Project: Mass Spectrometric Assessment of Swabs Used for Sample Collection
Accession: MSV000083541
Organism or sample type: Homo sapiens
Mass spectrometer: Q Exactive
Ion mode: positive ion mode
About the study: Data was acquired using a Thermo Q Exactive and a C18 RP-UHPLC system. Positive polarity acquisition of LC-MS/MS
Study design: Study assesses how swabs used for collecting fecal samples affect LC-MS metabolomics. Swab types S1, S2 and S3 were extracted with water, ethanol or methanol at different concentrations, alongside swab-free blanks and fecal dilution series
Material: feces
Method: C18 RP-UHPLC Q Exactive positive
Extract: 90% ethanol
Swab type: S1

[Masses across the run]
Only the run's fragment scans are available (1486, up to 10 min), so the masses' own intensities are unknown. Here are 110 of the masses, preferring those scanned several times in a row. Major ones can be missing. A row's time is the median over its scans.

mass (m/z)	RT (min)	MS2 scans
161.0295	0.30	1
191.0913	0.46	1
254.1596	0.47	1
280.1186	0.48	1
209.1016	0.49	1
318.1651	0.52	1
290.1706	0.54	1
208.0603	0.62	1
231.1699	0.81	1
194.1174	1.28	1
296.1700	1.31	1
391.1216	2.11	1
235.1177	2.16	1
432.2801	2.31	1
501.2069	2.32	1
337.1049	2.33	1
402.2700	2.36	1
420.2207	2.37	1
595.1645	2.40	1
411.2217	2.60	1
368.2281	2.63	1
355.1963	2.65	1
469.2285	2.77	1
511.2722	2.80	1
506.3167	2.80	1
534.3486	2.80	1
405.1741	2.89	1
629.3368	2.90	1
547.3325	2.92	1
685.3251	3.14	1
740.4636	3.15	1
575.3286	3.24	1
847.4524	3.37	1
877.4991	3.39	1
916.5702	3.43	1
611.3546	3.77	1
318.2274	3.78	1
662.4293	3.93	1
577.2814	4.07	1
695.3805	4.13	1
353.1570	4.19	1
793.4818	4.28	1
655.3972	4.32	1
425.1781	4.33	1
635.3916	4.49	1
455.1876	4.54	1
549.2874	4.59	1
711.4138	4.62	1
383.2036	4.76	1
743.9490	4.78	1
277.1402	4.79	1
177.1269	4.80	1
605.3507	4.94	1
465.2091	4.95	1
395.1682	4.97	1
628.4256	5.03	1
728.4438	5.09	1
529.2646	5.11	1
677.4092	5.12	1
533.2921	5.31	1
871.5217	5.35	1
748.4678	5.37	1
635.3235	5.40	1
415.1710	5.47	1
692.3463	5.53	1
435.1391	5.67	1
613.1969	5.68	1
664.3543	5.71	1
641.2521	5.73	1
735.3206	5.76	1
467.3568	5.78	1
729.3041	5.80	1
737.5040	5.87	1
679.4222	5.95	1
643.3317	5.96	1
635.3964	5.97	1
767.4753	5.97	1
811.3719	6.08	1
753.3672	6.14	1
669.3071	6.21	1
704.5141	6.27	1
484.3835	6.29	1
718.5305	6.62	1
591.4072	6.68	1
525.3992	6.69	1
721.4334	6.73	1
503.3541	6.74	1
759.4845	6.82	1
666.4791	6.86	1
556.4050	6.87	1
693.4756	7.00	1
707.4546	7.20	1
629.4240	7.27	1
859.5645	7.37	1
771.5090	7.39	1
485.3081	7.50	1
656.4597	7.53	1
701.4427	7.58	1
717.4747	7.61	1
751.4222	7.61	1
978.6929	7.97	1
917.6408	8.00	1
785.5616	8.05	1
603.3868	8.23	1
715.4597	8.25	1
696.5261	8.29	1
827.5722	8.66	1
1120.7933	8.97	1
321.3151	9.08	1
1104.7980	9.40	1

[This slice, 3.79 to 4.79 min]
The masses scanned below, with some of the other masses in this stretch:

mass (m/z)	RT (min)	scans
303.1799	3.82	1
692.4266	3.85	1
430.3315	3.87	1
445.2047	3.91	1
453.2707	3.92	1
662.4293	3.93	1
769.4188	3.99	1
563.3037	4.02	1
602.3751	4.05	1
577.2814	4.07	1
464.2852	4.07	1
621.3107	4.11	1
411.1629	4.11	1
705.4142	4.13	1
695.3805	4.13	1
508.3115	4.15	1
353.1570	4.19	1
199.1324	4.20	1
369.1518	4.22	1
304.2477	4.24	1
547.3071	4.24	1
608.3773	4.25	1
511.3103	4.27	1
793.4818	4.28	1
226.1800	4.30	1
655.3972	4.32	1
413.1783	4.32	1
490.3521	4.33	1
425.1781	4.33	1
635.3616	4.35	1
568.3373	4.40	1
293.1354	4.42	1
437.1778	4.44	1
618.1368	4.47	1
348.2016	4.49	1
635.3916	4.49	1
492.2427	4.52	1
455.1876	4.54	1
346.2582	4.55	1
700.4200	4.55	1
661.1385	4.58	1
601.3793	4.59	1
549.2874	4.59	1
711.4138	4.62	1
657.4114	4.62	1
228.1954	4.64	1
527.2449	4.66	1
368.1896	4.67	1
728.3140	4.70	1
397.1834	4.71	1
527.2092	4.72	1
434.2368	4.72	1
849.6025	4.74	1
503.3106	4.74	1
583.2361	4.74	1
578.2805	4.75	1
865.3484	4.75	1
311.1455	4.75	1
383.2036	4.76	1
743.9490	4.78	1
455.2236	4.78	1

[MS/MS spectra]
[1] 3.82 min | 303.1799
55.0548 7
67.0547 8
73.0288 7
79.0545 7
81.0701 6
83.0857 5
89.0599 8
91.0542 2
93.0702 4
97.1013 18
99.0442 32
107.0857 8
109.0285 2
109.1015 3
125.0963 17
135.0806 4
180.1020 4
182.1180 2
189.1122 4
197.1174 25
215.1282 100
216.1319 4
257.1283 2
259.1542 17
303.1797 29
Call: Ion C15H27O6+, likely [M+H]+ of C15H26O6; structure open. Confidence 0.90.
Possible structures for C15H26O6 [M+H]+ (probability): O=C1CCCCCCCC(=O)OCCOCCOCCO1 (in silico): 17%; something else: 83%
Peak formulas, by exact mass: 55.0548 C4H7+; 67.0547 C5H7+; 73.0288 C3H5O2+; 79.0545 C6H7+; 81.0701 C6H9+; 83.0857 C6H11+; 89.0599 C4H9O2+; 97.1013 C7H13+; 99.0442 C5H7O2+; 107.0857 C8H11+; 125.0963 C8H13O+; 135.0806 C9H11O+; 197.1174 C11H17O3+; 215.1282 C11H19O4+ (loss of C4H8O2); 259.1542 C13H23O5+ (loss of C2H4O); 303.1797 C15H27O6+ precursor

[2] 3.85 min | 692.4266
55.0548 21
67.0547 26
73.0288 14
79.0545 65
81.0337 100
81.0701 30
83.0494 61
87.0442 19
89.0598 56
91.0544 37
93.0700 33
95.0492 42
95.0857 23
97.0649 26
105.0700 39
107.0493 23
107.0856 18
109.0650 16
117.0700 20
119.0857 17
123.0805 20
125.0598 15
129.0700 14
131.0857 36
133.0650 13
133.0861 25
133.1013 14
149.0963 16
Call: Small ions: 149.0963 C10H13O+, 131.0857 C10H11+, 129.0700 C10H9+, 125.0598 C7H9O2+, 123.0805 C8H11O+, 119.0857 C9H11+, 117.0700 C9H9+, 109.0650 C7H9O+, 107.0856 C8H11+, 107.0493 C7H7O+, 105.0700 C8H9+, 97.0649 C6H9O+, 95.0857 C7H11+, 95.0492 C6H7O+, 93.0700 C7H9+, 91.0544 C7H7+, 89.0598 C4H9O2+, 87.0442 C4H7O2+, 83.0494 C5H7O+, 81.0701 C6H9+, 81.0337 C5H5O+, 79.0545 C6H7+, 73.0288 C3H5O2+, 67.0547 C5H7+, 55.0548 C4H7+. Often a marker: 91.0544 (benzyl or tropylium), 89.0598 (polyethylene glycol unit); isomers are possible. Candidate ion formulas, none certain: C38H63NO8P+ 0.39. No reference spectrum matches.

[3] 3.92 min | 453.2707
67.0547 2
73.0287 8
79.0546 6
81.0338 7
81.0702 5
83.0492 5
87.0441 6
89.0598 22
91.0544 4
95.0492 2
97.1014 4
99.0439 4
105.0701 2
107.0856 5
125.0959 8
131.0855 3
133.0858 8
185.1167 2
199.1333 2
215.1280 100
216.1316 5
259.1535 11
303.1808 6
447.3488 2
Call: Ion C21H41O10+, likely [M+H]+ of C21H40O10; structure open. Confidence 0.81.
Possible structures for C21H40O10 [M+H]+ (probability): O=C(CCCCCCCC(=O)OCCOCCOCCO)OCCOCCOCCO (in silico): 9%; O=C(CCCCCCCC(=O)OCCOCCOCCOCCO)OCCOCCO (in silico): 7%; something else: 84%
Peak formulas, by exact mass: 73.0287 C3H5O2+; 79.0546 C6H7+; 81.0338 C5H5O+; 81.0702 C6H9+; 83.0492 C5H7O+; 87.0441 C4H7O2+; 89.0598 C4H9O2+; 91.0544 C7H7+; 97.1014 C7H13+; 99.0439 C5H7O2+; 107.0856 C8H11+; 125.0959 C8H13O+; 215.1280 C11H19O4+; 259.1535 C13H23O5+; 303.1808 C15H27O6+

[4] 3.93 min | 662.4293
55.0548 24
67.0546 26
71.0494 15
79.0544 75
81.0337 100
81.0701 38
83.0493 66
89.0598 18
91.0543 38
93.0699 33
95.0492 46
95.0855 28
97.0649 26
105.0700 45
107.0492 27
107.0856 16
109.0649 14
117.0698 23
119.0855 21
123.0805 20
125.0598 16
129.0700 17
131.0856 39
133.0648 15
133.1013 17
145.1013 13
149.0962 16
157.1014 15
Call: Small ions: 157.1014 C12H13+, 149.0962 C10H13O+, 145.1013 C11H13+, 131.0856 C10H11+, 129.0700 C10H9+, 125.0598 C7H9O2+, 123.0805 C8H11O+, 119.0855 C9H11+, 117.0698 C9H9+, 109.0649 C7H9O+, 107.0856 C8H11+, 107.0492 C7H7O+, 105.0700 C8H9+, 97.0649 C6H9O+, 95.0855 C7H11+, 95.0492 C6H7O+, 93.0699 C7H9+, 91.0543 C7H7+, 89.0598 C4H9O2+, 83.0493 C5H7O+, 81.0701 C6H9+, 81.0337 C5H5O+, 79.0544 C6H7+, 71.0494 C4H7O+, 67.0546 C5H7+, 55.0548 C4H7+. Often a marker: 91.0543 (benzyl or tropylium), 89.0598 (polyethylene glycol unit); isomers are possible. Formula: undetermined. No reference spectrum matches.

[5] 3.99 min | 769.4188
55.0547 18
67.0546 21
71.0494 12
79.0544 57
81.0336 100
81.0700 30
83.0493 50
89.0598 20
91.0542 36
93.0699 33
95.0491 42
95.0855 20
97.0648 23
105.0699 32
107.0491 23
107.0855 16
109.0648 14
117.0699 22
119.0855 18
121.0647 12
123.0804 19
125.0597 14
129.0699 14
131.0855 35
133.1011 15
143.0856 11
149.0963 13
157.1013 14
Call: Small ions: 157.1013 C12H13+, 149.0963 C10H13O+, 143.0856 C11H11+, 131.0855 C10H11+, 129.0699 C10H9+, 125.0597 C7H9O2+, 123.0804 C8H11O+, 121.0647 C8H9O+, 119.0855 C9H11+, 117.0699 C9H9+, 109.0648 C7H9O+, 107.0855 C8H11+, 107.0491 C7H7O+, 105.0699 C8H9+, 97.0648 C6H9O+, 95.0855 C7H11+, 95.0491 C6H7O+, 93.0699 C7H9+, 91.0542 C7H7+, 89.0598 C4H9O2+, 83.0493 C5H7O+, 81.0700 C6H9+, 81.0336 C5H5O+, 79.0544 C6H7+, 71.0494 C4H7O+, 67.0546 C5H7+, 55.0547 C4H7+. Often a marker: 91.0542 (benzyl or tropylium), 89.0598 (polyethylene glycol unit); isomers are possible. Formula: undetermined. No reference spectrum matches.

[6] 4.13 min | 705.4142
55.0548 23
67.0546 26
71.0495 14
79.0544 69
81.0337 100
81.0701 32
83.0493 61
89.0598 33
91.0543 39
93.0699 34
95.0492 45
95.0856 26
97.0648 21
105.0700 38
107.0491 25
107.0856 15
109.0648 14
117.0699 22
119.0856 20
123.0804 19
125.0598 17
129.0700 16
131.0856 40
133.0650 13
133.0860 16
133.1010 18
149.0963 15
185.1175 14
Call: Small ions: 149.0963 C10H13O+, 131.0856 C10H11+, 129.0700 C10H9+, 125.0598 C7H9O2+, 123.0804 C8H11O+, 119.0856 C9H11+, 117.0699 C9H9+, 109.0648 C7H9O+, 107.0856 C8H11+, 107.0491 C7H7O+, 105.0700 C8H9+, 97.0648 C6H9O+, 95.0856 C7H11+, 95.0492 C6H7O+, 93.0699 C7H9+, 91.0543 C7H7+, 89.0598 C4H9O2+, 83.0493 C5H7O+, 81.0701 C6H9+, 81.0337 C5H5O+, 79.0544 C6H7+, 71.0495 C4H7O+, 67.0546 C5H7+, 55.0548 C4H7+. Often a marker: 91.0543 (benzyl or tropylium), 89.0598 (polyethylene glycol unit); isomers are possible. Formula: undetermined. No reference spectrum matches.

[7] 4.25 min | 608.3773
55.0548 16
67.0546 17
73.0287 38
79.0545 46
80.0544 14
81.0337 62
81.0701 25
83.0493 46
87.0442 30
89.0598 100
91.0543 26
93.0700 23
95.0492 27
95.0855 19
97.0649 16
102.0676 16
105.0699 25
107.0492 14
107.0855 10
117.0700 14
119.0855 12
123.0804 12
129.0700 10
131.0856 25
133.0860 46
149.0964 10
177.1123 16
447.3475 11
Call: Small ions: 149.0964 C10H13O+, 131.0856 C10H11+, 129.0700 C10H9+, 123.0804 C8H11O+, 119.0855 C9H11+, 117.0700 C9H9+, 107.0855 C8H11+, 107.0492 C7H7O+, 105.0699 C8H9+, 97.0649 C6H9O+, 95.0855 C7H11+, 95.0492 C6H7O+, 93.0700 C7H9+, 91.0543 C7H7+, 89.0598 C4H9O2+, 87.0442 C4H7O2+, 83.0493 C5H7O+, 81.0701 C6H9+, 81.0337 C5H5O+, 79.0545 C6H7+, 73.0287 C3H5O2+, 67.0546 C5H7+, 55.0548 C4H7+. Often a marker: 91.0543 (benzyl or tropylium), 89.0598 (polyethylene glycol unit); isomers are possible. Candidate ion formulas, none certain: C33H54NO9+ 0.36. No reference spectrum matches.

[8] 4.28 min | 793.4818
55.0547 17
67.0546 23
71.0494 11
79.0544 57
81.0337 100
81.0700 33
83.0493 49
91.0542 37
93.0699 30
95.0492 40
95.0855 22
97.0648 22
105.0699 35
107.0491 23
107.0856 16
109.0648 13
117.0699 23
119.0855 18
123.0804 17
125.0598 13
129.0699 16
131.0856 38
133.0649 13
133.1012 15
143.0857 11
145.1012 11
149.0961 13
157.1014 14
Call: Small ions: 157.1014 C12H13+, 149.0961 C10H13O+, 145.1012 C11H13+, 143.0857 C11H11+, 131.0856 C10H11+, 129.0699 C10H9+, 125.0598 C7H9O2+, 123.0804 C8H11O+, 119.0855 C9H11+, 117.0699 C9H9+, 109.0648 C7H9O+, 107.0856 C8H11+, 107.0491 C7H7O+, 105.0699 C8H9+, 97.0648 C6H9O+, 95.0855 C7H11+, 95.0492 C6H7O+, 93.0699 C7H9+, 91.0542 C7H7+, 83.0493 C5H7O+, 81.0700 C6H9+, 81.0337 C5H5O+, 79.0544 C6H7+, 71.0494 C4H7O+, 67.0546 C5H7+, 55.0547 C4H7+. Often a marker: 91.0542 (benzyl or tropylium); isomers are possible. Formula: undetermined. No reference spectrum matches.

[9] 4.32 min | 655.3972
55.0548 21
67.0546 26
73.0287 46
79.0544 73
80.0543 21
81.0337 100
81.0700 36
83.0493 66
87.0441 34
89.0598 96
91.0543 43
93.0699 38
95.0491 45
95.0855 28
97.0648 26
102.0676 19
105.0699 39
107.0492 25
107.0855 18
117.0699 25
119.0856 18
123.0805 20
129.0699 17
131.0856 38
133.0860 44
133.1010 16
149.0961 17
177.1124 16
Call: Small ions: 149.0961 C10H13O+, 131.0856 C10H11+, 129.0699 C10H9+, 123.0805 C8H11O+, 119.0856 C9H11+, 117.0699 C9H9+, 107.0855 C8H11+, 107.0492 C7H7O+, 105.0699 C8H9+, 97.0648 C6H9O+, 95.0855 C7H11+, 95.0491 C6H7O+, 93.0699 C7H9+, 91.0543 C7H7+, 89.0598 C4H9O2+, 87.0441 C4H7O2+, 83.0493 C5H7O+, 81.0700 C6H9+, 81.0337 C5H5O+, 79.0544 C6H7+, 73.0287 C3H5O2+, 67.0546 C5H7+, 55.0548 C4H7+. Often a marker: 91.0543 (benzyl or tropylium), 89.0598 (polyethylene glycol unit); isomers are possible. Candidate ion formulas, none certain: C35H60O9P+ 0.25. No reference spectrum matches.

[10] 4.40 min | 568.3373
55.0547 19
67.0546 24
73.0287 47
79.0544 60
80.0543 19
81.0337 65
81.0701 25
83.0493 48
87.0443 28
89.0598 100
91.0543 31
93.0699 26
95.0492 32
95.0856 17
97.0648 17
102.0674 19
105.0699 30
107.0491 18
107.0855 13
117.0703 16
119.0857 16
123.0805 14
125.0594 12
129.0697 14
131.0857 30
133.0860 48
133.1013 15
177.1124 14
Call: Small ions: 131.0857 C10H11+, 129.0697 C10H9+, 123.0805 C8H11O+, 119.0857 C9H11+, 117.0703 C9H9+, 107.0855 C8H11+, 107.0491 C7H7O+, 105.0699 C8H9+, 97.0648 C6H9O+, 95.0856 C7H11+, 95.0492 C6H7O+, 93.0699 C7H9+, 91.0543 C7H7+, 89.0598 C4H9O2+, 87.0443 C4H7O2+, 83.0493 C5H7O+, 81.0701 C6H9+, 81.0337 C5H5O+, 79.0544 C6H7+, 73.0287 C3H5O2+, 67.0546 C5H7+, 55.0547 C4H7+. Often a marker: 91.0543 (benzyl or tropylium), 89.0598 (polyethylene glycol unit); isomers are possible. Candidate ion formulas, none certain: C30H51NO7P+ 0.11. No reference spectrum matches.

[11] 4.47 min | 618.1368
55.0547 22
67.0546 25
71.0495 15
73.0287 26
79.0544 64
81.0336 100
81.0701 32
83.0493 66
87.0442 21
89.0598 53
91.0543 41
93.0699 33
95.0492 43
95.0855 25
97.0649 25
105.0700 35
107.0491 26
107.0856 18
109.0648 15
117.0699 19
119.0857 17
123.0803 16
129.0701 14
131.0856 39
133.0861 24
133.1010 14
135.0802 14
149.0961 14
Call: Small ions: 149.0961 C10H13O+, 131.0856 C10H11+, 129.0701 C10H9+, 123.0803 C8H11O+, 119.0857 C9H11+, 117.0699 C9H9+, 109.0648 C7H9O+, 107.0856 C8H11+, 107.0491 C7H7O+, 105.0700 C8H9+, 97.0649 C6H9O+, 95.0855 C7H11+, 95.0492 C6H7O+, 93.0699 C7H9+, 91.0543 C7H7+, 89.0598 C4H9O2+, 87.0442 C4H7O2+, 83.0493 C5H7O+, 81.0701 C6H9+, 81.0336 C5H5O+, 79.0544 C6H7+, 73.0287 C3H5O2+, 71.0495 C4H7O+, 67.0546 C5H7+, 55.0547 C4H7+. Often a marker: 91.0543 (benzyl or tropylium), 89.0598 (polyethylene glycol unit); isomers are possible. Candidate ion formulas, none certain: C17H32NO23+ 0.21. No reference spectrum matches.

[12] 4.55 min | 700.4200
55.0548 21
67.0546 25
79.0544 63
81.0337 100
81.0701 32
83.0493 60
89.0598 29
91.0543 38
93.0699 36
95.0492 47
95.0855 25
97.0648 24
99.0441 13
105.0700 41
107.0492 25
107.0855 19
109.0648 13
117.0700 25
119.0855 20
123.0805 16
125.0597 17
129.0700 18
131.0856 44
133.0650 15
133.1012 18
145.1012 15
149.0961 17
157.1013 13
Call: Small ions: 157.1013 C12H13+, 149.0961 C10H13O+, 145.1012 C11H13+, 131.0856 C10H11+, 129.0700 C10H9+, 125.0597 C7H9O2+, 123.0805 C8H11O+, 119.0855 C9H11+, 117.0700 C9H9+, 109.0648 C7H9O+, 107.0855 C8H11+, 107.0492 C7H7O+, 105.0700 C8H9+, 99.0441 C5H7O2+, 97.0648 C6H9O+, 95.0855 C7H11+, 95.0492 C6H7O+, 93.0699 C7H9+, 91.0543 C7H7+, 89.0598 C4H9O2+, 83.0493 C5H7O+, 81.0701 C6H9+, 81.0337 C5H5O+, 79.0544 C6H7+, 67.0546 C5H7+, 55.0548 C4H7+. Often a marker: 91.0543 (benzyl or tropylium), 89.0598 (polyethylene glycol unit); isomers are possible. Formula: undetermined. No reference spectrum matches.

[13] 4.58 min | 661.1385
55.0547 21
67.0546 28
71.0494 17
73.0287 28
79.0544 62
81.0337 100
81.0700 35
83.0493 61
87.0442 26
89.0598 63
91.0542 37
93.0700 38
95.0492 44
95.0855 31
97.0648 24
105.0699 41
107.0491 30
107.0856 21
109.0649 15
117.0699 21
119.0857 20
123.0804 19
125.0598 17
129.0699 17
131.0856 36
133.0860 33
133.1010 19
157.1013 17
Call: Candidate ion formulas, none certain: C30H29O17+ 0.89. Top candidate: [M+H]+ of C30H28O17. If C30H29O17+: peaks explained: 157.1013 C12H13+, 131.0856 C10H11+, 129.0699 C10H9+, 125.0598 C7H9O2+, 123.0804 C8H11O+, 119.0857 C9H11+, 117.0699 C9H9+, 109.0649 C7H9O+, 107.0856 C8H11+, 107.0491 C7H7O+, 105.0699 C8H9+, 97.0648 C6H9O+, 95.0855 C7H11+, 95.0492 C6H7O+, 93.0700 C7H9+, 91.0542 C7H7+, 89.0598 C4H9O2+, 87.0442 C4H7O2+, 83.0493 C5H7O+, 81.0700 C6H9+, 81.0337 C5H5O+, 79.0544 C6H7+, 73.0287 C3H5O2+, 71.0494 C4H7O+, 67.0546 C5H7+, 55.0547 C4H7+. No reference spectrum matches.

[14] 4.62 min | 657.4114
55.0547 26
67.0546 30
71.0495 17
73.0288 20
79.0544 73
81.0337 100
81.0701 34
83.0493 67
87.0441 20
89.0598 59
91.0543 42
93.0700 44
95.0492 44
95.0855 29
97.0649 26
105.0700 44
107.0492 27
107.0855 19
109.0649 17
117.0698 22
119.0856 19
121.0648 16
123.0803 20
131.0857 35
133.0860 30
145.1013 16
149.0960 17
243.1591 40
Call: Small ions: 149.0960 C10H13O+, 145.1013 C11H13+, 131.0857 C10H11+, 121.0648 C8H9O+, 119.0856 C9H11+, 117.0698 C9H9+, 109.0649 C7H9O+, 107.0855 C8H11+, 107.0492 C7H7O+, 105.0700 C8H9+, 97.0649 C6H9O+, 95.0855 C7H11+, 95.0492 C6H7O+, 93.0700 C7H9+, 91.0543 C7H7+, 89.0598 C4H9O2+, 87.0441 C4H7O2+, 83.0493 C5H7O+, 81.0701 C6H9+, 81.0337 C5H5O+, 79.0544 C6H7+, 73.0288 C3H5O2+, 71.0495 C4H7O+, 67.0546 C5H7+, 55.0547 C4H7+. Often a marker: 91.0543 (benzyl or tropylium), 89.0598 (polyethylene glycol unit); isomers are possible. Candidate ion formulas, none certain: C35H62O9P+ 0.42. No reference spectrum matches.

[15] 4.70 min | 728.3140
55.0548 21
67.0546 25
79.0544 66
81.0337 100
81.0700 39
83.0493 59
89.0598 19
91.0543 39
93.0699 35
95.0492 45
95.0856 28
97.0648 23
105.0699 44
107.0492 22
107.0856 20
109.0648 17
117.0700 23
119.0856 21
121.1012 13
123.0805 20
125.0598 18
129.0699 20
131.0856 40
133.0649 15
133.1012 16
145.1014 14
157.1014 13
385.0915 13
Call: Small ions: 157.1014 C12H13+, 145.1014 C11H13+, 131.0856 C10H11+, 129.0699 C10H9+, 125.0598 C7H9O2+, 123.0805 C8H11O+, 121.1012 C9H13+, 119.0856 C9H11+, 117.0700 C9H9+, 109.0648 C7H9O+, 107.0856 C8H11+, 107.0492 C7H7O+, 105.0699 C8H9+, 97.0648 C6H9O+, 95.0856 C7H11+, 95.0492 C6H7O+, 93.0699 C7H9+, 91.0543 C7H7+, 89.0598 C4H9O2+, 83.0493 C5H7O+, 81.0700 C6H9+, 81.0337 C5H5O+, 79.0544 C6H7+, 67.0546 C5H7+, 55.0548 C4H7+. Often a marker: 91.0543 (benzyl or tropylium), 89.0598 (polyethylene glycol unit); isomers are possible. Candidate ion formulas, none certain: C34H50NO16+ 0.26. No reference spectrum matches.

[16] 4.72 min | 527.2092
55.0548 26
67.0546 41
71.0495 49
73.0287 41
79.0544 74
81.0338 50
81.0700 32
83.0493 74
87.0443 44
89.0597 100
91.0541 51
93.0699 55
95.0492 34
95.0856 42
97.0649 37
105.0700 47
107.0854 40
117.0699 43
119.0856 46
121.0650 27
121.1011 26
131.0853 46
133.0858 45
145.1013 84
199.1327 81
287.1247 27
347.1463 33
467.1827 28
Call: Losses from the precursor: C6H12O6 to 347.1463. Small ions: 145.1013 C11H13+, 131.0853 C10H11+, 121.1011 C9H13+, 121.0650 C8H9O+, 119.0856 C9H11+, 117.0699 C9H9+, 107.0854 C8H11+, 105.0700 C8H9+, 97.0649 C6H9O+, 95.0856 C7H11+, 95.0492 C6H7O+, 93.0699 C7H9+, 91.0541 C7H7+, 89.0597 C4H9O2+, 87.0443 C4H7O2+, 83.0493 C5H7O+, 81.0700 C6H9+, 81.0338 C5H5O+, 79.0544 C6H7+, 73.0287 C3H5O2+, 71.0495 C4H7O+, 67.0546 C5H7+, 55.0548 C4H7+. Often a marker: 91.0541 (benzyl or tropylium), 89.0597 (polyethylene glycol unit); isomers are possible. Candidate ion formulas, none certain: C29H35O7S+ 0.35; C20H35N2O14+ 0.33; C23H36NaO12+ 0.26. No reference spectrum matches.

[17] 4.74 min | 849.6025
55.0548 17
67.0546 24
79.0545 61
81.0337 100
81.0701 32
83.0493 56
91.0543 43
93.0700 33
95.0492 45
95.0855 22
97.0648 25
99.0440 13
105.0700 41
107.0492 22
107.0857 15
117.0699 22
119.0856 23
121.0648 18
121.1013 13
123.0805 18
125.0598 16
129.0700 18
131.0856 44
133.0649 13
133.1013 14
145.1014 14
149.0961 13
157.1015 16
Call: Small ions: 157.1015 C12H13+, 149.0961 C10H13O+, 145.1014 C11H13+, 131.0856 C10H11+, 129.0700 C10H9+, 125.0598 C7H9O2+, 123.0805 C8H11O+, 121.1013 C9H13+, 121.0648 C8H9O+, 119.0856 C9H11+, 117.0699 C9H9+, 107.0857 C8H11+, 107.0492 C7H7O+, 105.0700 C8H9+, 99.0440 C5H7O2+, 97.0648 C6H9O+, 95.0855 C7H11+, 95.0492 C6H7O+, 93.0700 C7H9+, 91.0543 C7H7+, 83.0493 C5H7O+, 81.0701 C6H9+, 81.0337 C5H5O+, 79.0545 C6H7+, 67.0546 C5H7+, 55.0548 C4H7+. Often a marker: 91.0543 (benzyl or tropylium); isomers are possible. Formula: undetermined. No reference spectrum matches.

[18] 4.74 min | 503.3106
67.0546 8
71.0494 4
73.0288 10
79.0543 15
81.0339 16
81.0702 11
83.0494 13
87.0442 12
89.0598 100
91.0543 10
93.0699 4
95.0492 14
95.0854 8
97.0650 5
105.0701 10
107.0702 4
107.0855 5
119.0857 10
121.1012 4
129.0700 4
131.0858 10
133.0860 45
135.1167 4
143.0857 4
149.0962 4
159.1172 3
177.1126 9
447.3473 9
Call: Small ions: 131.0858 C10H11+, 119.0857 C9H11+, 105.0701 C8H9+, 95.0854 C7H11+, 95.0492 C6H7O+, 91.0543 C7H7+, 89.0598 C4H9O2+, 87.0442 C4H7O2+, 83.0494 C5H7O+, 81.0702 C6H9+, 81.0339 C5H5O+, 79.0543 C6H7+, 73.0288 C3H5O2+, 67.0546 C5H7+. Often a marker: 89.0598 (polyethylene glycol unit); isomers are possible. Formula: undetermined. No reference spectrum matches.

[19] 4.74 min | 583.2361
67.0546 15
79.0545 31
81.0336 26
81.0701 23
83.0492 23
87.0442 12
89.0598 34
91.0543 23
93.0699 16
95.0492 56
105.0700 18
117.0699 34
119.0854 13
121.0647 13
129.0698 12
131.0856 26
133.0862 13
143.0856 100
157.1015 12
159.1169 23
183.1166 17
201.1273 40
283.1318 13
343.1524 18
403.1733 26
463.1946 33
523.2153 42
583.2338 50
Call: Tentative composition C26H40NaO13+. Confidence 0.74.
Peak formulas, by exact mass: 67.0546 C5H7+; 79.0545 C6H7+; 81.0336 C5H5O+; 81.0701 C6H9+; 83.0492 C5H7O+; 87.0442 C4H7O2+; 89.0598 C4H9O2+; 91.0543 C7H7+; 93.0699 C7H9+; 95.0492 C6H7O+; 105.0700 C8H9+; 117.0699 C9H9+; 119.0854 C9H11+; 121.0647 C8H9O+; 129.0698 C10H9+; 131.0856 C10H11+; 143.0856 C11H11+; 157.1015 C12H13+; 159.1169 C12H15+; 183.1166 C14H15+; 201.1273 C14H17O+; 343.1524 C18H24NaO5+; 403.1733 C20H28NaO7+; 523.2153 C24H36NaO11+ (loss of C2H4O2); 583.2338 C26H40NaO13+ precursor

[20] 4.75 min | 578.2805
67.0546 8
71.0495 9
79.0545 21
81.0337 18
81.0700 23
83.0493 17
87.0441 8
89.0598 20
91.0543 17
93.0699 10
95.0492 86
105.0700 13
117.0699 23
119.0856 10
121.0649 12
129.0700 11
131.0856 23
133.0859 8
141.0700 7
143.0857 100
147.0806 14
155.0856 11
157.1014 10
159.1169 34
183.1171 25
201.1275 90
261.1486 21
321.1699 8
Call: Ion C26H44NO13+, likely [M+NH4]+ of C26H40O13; structure open. Confidence 0.87.
Peak formulas, by exact mass: 67.0546 C5H7+; 71.0495 C4H7O+; 79.0545 C6H7+; 81.0337 C5H5O+; 81.0700 C6H9+; 83.0493 C5H7O+; 87.0441 C4H7O2+; 89.0598 C4H9O2+; 91.0543 C7H7+; 93.0699 C7H9+; 95.0492 C6H7O+; 105.0700 C8H9+; 117.0699 C9H9+; 119.0856 C9H11+; 121.0649 C8H9O+; 129.0700 C10H9+; 131.0856 C10H11+; 141.0700 C11H9+; 143.0857 C11H11+; 147.0806 C10H11O+; 155.0856 C12H11+; 157.1014 C12H13+; 159.1169 C12H15+; 183.1171 C14H15+; 201.1275 C14H17O+; 261.1486 C16H21O3+; 321.1699 C18H25O5+

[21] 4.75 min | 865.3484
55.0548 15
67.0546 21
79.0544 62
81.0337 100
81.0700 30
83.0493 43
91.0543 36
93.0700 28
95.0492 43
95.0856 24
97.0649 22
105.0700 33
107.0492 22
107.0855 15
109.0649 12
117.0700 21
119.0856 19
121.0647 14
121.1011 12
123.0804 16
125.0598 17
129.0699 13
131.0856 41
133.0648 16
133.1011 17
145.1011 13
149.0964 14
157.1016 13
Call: Small ions: 157.1016 C12H13+, 149.0964 C10H13O+, 145.1011 C11H13+, 131.0856 C10H11+, 129.0699 C10H9+, 125.0598 C7H9O2+, 123.0804 C8H11O+, 121.1011 C9H13+, 121.0647 C8H9O+, 119.0856 C9H11+, 117.0700 C9H9+, 109.0649 C7H9O+, 107.0855 C8H11+, 107.0492 C7H7O+, 105.0700 C8H9+, 97.0649 C6H9O+, 95.0856 C7H11+, 95.0492 C6H7O+, 93.0700 C7H9+, 91.0543 C7H7+, 83.0493 C5H7O+, 81.0700 C6H9+, 81.0337 C5H5O+, 79.0544 C6H7+, 67.0546 C5H7+, 55.0548 C4H7+. Often a marker: 91.0543 (benzyl or tropylium); isomers are possible. Formula: undetermined. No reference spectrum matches.

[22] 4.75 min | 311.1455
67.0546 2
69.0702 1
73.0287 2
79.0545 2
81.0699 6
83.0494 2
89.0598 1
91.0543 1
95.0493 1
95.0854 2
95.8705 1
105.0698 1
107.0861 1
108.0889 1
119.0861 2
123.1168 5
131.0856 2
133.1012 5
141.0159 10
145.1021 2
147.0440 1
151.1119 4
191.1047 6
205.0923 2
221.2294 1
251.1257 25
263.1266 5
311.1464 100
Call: Tentative composition C14H24NaO6+. Confidence 0.61.
Peak formulas, by exact mass: 67.0546 C5H7+; 69.0702 C5H9+; 73.0287 C3H5O2+; 79.0545 C6H7+; 81.0699 C6H9+; 83.0494 C5H7O+; 89.0598 C4H9O2+; 91.0543 C7H7+; 95.0493 C6H7O+; 95.0854 C7H11+; 105.0698 C8H9+; 107.0861 C8H11+; 119.0861 C9H11+; 123.1168 C9H15+; 131.0856 C10H11+; 141.0159 C4H6NaO4+; 145.1021 C11H13+; 147.0440 C9H7O2+; 151.1119 C10H15O+; 191.1047 C10H16NaO2+; 251.1257 C12H20NaO4+ (loss of C2H4O2); 263.1266 C13H20NaO4+ (loss of CH4O2); 311.1464 C14H24NaO6+ precursor

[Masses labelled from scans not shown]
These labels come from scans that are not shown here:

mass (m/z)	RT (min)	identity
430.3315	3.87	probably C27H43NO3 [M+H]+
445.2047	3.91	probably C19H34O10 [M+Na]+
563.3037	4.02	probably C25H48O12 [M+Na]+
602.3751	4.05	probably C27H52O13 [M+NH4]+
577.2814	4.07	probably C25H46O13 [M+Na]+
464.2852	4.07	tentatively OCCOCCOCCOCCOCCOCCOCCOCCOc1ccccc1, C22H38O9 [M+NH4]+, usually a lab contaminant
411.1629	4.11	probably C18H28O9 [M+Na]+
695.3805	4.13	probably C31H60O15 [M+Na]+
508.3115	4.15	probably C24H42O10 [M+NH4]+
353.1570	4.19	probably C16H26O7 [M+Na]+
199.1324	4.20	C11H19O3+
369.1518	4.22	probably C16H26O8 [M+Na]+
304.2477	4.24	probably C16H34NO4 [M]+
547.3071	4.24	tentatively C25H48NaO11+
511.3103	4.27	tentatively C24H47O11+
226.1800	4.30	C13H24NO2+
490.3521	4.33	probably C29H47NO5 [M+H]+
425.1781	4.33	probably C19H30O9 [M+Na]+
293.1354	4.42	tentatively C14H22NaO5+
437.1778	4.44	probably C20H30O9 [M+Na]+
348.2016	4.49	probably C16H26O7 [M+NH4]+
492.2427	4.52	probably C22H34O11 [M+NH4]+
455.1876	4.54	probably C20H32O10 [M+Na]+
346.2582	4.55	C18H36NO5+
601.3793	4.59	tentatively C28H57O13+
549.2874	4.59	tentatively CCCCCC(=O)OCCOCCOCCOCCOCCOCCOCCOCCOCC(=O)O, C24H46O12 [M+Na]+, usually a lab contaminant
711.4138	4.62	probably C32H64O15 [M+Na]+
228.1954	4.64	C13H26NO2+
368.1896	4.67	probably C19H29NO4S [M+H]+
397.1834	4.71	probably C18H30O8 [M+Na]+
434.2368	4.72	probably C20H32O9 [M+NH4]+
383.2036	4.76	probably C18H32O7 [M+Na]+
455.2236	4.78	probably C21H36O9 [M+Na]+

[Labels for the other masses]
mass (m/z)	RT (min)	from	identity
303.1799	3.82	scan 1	probably C15H26O6 [M+H]+
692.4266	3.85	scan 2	not assigned
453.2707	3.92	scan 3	probably C21H40O10 [M+H]+
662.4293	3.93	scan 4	not assigned
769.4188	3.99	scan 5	not assigned
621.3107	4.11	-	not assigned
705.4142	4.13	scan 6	not assigned
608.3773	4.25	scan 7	not assigned
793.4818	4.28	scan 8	not assigned
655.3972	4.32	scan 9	not assigned
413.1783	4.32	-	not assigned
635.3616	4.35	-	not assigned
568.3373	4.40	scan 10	not assigned
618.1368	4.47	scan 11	not assigned
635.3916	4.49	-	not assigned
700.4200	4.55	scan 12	not assigned
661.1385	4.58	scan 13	not assigned
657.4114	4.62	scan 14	not assigned
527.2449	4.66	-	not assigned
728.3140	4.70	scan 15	not assigned
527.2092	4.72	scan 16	not assigned
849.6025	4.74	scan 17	not assigned
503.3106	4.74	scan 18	not assigned
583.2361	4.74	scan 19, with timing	probably [M+Na]+ of the molecule that gives 578.2805 (C26H40O13)
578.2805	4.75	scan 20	probably C26H40O13 [M+NH4]+
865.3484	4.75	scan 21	not assigned
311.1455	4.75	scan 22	tentatively C14H24NaO6+
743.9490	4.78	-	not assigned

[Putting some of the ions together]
- At 4.75 min, 2 masses probably come from one molecule, C26H40O13: 578.2805 [M+NH4]+ and 583.2361 [M+Na]+.